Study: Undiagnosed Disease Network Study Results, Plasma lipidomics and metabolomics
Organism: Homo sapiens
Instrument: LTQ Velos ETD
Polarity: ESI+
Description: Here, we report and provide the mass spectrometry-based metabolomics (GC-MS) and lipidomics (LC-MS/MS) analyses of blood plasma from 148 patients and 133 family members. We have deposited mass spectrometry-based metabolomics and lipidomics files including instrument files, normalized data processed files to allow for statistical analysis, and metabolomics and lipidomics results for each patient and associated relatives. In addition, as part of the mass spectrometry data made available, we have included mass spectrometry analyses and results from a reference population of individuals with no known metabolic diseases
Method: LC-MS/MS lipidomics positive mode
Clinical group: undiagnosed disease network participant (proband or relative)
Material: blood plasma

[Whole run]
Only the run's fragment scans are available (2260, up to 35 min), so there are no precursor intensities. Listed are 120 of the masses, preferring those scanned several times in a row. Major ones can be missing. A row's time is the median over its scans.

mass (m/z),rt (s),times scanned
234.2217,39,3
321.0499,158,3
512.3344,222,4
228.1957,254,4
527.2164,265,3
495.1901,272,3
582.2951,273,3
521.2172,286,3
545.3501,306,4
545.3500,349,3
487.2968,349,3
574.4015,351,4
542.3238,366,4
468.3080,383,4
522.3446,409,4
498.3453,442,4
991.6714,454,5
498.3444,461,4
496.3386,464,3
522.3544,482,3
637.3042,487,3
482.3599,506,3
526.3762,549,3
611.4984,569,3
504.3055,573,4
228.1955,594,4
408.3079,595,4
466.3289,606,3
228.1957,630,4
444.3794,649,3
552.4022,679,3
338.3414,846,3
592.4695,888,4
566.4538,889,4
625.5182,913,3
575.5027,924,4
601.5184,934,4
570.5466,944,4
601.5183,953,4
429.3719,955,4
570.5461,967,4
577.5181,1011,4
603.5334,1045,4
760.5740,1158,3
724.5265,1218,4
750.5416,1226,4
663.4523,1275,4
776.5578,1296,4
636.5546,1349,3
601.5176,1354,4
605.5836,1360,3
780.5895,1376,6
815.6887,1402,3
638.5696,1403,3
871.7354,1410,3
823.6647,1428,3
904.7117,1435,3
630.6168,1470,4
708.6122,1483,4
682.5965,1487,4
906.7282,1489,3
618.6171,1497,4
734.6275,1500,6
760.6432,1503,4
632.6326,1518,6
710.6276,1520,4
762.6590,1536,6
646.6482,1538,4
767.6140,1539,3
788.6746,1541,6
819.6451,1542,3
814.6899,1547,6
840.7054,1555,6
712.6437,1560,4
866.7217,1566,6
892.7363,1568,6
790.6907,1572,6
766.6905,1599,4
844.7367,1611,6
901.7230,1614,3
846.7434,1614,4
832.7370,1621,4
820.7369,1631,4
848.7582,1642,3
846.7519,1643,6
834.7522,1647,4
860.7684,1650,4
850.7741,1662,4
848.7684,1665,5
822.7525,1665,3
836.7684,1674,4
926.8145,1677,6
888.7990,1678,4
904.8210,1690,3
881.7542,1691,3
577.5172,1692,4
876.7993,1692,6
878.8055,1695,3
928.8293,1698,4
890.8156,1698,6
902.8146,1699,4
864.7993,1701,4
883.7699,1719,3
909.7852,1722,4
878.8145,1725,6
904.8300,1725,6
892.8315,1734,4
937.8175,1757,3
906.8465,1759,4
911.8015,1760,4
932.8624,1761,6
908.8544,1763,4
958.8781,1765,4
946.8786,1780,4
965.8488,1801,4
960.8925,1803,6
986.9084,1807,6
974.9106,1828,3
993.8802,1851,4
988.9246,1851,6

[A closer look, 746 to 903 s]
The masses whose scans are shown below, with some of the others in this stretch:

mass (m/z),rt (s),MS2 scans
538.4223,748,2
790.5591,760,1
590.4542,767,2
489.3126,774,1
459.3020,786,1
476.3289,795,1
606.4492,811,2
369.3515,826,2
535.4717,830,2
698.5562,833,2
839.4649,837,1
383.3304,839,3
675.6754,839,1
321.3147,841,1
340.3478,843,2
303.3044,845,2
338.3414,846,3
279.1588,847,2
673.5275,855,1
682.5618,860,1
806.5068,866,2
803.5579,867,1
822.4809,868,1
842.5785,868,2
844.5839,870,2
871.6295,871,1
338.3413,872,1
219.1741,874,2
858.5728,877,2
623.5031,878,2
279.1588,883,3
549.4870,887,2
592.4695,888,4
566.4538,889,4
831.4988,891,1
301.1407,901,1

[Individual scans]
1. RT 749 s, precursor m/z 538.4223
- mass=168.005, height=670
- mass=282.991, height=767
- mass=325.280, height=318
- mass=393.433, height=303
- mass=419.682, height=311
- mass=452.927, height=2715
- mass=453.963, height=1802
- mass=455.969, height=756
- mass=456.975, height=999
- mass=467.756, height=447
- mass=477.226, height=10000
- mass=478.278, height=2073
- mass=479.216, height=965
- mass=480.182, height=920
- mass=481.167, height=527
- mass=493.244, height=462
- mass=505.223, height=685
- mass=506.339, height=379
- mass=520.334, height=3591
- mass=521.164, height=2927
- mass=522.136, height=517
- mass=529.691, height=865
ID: Ion formula C28H61NO6P+; adduct and structure open. A better scan would help confirm this. Some main peaks are unassigned, so the spectrum may be mixed.

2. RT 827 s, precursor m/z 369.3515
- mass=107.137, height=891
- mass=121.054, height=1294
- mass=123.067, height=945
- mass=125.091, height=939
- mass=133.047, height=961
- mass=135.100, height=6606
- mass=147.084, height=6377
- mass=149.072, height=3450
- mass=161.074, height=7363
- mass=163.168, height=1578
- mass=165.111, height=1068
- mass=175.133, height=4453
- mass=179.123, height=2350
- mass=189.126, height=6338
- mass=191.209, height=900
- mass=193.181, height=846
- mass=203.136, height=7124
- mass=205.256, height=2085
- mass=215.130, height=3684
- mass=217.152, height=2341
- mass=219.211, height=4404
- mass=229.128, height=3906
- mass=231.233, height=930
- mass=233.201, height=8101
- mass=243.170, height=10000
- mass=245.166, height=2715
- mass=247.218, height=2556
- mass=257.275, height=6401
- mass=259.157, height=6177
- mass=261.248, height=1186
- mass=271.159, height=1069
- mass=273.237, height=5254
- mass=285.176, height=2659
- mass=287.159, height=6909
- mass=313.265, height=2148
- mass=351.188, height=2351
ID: Ion formula C27H45+; adduct and structure open. A better scan would help confirm this. Some main peaks are unassigned, so the spectrum may be mixed.

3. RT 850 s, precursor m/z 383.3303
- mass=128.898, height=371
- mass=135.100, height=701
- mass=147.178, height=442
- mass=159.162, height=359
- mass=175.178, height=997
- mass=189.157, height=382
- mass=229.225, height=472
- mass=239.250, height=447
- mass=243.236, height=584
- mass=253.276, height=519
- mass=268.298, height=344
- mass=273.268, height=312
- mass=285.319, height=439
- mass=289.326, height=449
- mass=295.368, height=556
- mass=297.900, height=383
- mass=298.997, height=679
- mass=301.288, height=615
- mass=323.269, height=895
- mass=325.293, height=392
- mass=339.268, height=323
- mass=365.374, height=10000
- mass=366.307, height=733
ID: Ion formula probably C27H43O+. A better scan would help confirm this.

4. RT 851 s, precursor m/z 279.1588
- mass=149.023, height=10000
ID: Likely formula C16H22O4 ([M+H]+, ion C16H23O4+). Likely class: Benzene and substituted derivatives. A better scan would help confirm this.
Annotated peaks: m/z 149.023 C8H5O3+
Possible structures for C16H22O4 [M+H]+ (probability): Dibutyl phthalate, CCCCOC(=O)c1ccccc1C(=O)OCCCC (0.27); Diisobutyl phthalate, CC(C)COC(=O)c1ccccc1C(=O)OCC(C)C (0.06); Octyl hydrogen phthalate, CCCCCCCCOC(=O)c1ccccc1C(=O)O (0.06); none of these (0.61)

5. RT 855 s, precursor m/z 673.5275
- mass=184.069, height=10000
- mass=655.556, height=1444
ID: Ion formula probably C37H74N2O6P+.

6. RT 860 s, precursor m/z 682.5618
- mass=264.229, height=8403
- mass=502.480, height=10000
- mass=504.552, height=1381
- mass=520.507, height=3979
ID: Ion formula probably C40H76NO7+. A better scan would help confirm this.

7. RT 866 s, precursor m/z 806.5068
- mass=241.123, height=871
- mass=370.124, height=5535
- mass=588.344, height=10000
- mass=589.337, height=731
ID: Likely formula C48H69N3O6 ([M+Na]+, ion C48H69N3NaO6+). Likely class: Benzene and substituted derivatives. A better scan would help confirm this.
Annotated peaks: m/z 370.124 C27H16NO+

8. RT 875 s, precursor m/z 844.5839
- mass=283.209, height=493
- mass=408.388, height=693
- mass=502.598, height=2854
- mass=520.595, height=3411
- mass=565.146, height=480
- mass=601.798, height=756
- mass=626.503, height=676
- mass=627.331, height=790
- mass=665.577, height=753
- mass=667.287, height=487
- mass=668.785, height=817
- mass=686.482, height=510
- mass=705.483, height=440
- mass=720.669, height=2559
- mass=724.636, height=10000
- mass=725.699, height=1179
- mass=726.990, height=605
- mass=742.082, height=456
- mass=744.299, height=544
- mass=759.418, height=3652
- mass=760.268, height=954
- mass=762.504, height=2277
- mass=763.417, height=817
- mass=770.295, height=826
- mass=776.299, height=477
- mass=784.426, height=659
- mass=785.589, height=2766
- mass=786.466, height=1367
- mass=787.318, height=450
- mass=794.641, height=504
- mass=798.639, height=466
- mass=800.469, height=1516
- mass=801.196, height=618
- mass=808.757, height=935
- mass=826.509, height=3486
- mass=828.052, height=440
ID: Ion formula probably C49H83NO8P+. Some main peaks are unassigned, so the spectrum may be mixed.

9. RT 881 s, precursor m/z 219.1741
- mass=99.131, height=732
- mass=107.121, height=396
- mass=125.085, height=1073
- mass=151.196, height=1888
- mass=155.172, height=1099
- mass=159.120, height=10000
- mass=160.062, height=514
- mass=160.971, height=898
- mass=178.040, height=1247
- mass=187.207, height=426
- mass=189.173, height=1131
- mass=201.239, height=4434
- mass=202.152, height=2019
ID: Ion formula probably C15H23O+. A better scan would help confirm this. Some main peaks are unassigned, so the spectrum may be mixed.

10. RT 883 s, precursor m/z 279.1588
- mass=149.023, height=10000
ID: Likely formula C16H22O4 ([M+H]+, ion C16H23O4+).
Annotated peaks: m/z 149.023 C8H5O3+

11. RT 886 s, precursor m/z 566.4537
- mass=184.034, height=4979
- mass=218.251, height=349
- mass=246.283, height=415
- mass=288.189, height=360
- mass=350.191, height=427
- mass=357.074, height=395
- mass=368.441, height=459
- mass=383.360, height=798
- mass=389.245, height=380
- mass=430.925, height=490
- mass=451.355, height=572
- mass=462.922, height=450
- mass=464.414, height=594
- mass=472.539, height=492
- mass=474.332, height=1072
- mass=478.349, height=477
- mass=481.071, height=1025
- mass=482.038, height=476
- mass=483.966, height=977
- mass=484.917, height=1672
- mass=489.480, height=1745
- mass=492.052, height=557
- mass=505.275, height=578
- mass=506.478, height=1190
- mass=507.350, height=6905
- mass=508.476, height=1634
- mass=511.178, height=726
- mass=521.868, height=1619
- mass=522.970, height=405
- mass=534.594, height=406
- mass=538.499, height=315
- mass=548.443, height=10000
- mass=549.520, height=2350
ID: Ion formula C30H65NO6P+; adduct and structure open. A better scan would help confirm this.

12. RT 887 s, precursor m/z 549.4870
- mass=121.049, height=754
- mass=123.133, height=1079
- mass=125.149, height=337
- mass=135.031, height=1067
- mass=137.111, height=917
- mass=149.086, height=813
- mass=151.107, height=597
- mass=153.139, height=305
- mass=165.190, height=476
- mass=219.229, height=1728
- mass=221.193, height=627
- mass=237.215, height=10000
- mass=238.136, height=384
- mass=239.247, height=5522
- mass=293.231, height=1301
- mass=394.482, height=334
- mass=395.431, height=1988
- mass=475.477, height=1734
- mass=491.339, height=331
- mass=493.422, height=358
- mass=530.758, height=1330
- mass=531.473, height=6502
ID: Ion formula C35H65O4+; adduct and structure open. A better scan would help confirm this.

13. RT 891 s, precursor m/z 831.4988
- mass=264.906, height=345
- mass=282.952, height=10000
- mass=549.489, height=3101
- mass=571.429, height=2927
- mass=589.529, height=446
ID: Ion formula probably C41H77NaO13P+. A better scan would help confirm this.

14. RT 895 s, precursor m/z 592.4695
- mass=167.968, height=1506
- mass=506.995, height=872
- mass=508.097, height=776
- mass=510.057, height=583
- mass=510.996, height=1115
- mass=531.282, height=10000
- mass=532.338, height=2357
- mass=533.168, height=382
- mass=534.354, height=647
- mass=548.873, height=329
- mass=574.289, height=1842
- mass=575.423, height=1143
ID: Ion formula C32H67NO6P+; adduct and structure open. A better scan would help confirm this. Some main peaks are unassigned, so the spectrum may be mixed.

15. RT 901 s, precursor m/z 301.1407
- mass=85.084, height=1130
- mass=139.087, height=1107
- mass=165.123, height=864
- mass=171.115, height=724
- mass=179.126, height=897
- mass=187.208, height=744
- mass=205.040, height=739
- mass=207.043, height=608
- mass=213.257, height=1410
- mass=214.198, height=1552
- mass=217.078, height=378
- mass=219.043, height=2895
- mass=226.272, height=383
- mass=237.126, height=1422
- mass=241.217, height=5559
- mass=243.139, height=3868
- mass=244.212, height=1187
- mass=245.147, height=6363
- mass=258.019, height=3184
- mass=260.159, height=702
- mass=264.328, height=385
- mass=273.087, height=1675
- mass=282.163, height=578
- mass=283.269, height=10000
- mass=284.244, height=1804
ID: Ion formula probably C16H22NaO4+. A better scan would help confirm this. Some main peaks are unassigned, so the spectrum may be mixed.

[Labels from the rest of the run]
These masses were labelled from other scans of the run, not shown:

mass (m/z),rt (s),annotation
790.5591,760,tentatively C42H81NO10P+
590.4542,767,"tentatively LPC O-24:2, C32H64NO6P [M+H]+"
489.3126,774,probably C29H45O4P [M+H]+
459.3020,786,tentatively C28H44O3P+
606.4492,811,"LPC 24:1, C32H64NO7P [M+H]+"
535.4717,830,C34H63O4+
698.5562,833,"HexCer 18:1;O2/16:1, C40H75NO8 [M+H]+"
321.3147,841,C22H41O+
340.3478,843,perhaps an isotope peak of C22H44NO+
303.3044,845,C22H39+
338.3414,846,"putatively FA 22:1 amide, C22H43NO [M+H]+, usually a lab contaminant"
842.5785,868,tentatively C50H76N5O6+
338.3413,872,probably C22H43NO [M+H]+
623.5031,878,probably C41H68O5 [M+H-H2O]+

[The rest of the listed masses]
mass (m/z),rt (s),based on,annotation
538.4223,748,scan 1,probably C28H61NO6P+ (the spectrum may be mixed)
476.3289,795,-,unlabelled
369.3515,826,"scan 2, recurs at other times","probably C27H45+ (the spectrum may be mixed) (perhaps background, or a peak's tail)"
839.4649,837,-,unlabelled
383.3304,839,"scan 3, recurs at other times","tentatively C27H43O+ (perhaps background, or a peak's tail)"
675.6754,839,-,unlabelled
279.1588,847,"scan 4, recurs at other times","probably C16H22O4 [M+H]+ (perhaps background, or a peak's tail)"
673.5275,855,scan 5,tentatively C37H74N2O6P+
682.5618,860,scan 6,tentatively C40H76NO7+
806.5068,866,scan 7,probably C48H69N3O6 [M+Na]+
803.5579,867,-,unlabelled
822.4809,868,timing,probably [M+K]+ of the molecule that gives 806.5068 (C48H69N3O6)
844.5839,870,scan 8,tentatively C49H83NO8P+ (the spectrum may be mixed)
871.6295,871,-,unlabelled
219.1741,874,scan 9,tentatively C15H23O+ (the spectrum may be mixed)
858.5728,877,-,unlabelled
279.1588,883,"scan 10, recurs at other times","probably C16H22O4 [M+H]+ (perhaps background, or a peak's tail)"
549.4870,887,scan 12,probably C35H65O4+
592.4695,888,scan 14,probably C32H67NO6P+ (the spectrum may be mixed)
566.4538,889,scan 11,probably C30H65NO6P+
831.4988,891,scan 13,tentatively C41H77NaO13P+
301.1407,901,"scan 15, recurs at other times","tentatively C16H22NaO4+ (the spectrum may be mixed) (perhaps background, or a peak's tail)"

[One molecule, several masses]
- At 866 s, 2 masses probably come from one molecule, C48H69N3O6: 806.5068 [M+Na]+ and 822.4809 [M+K]+.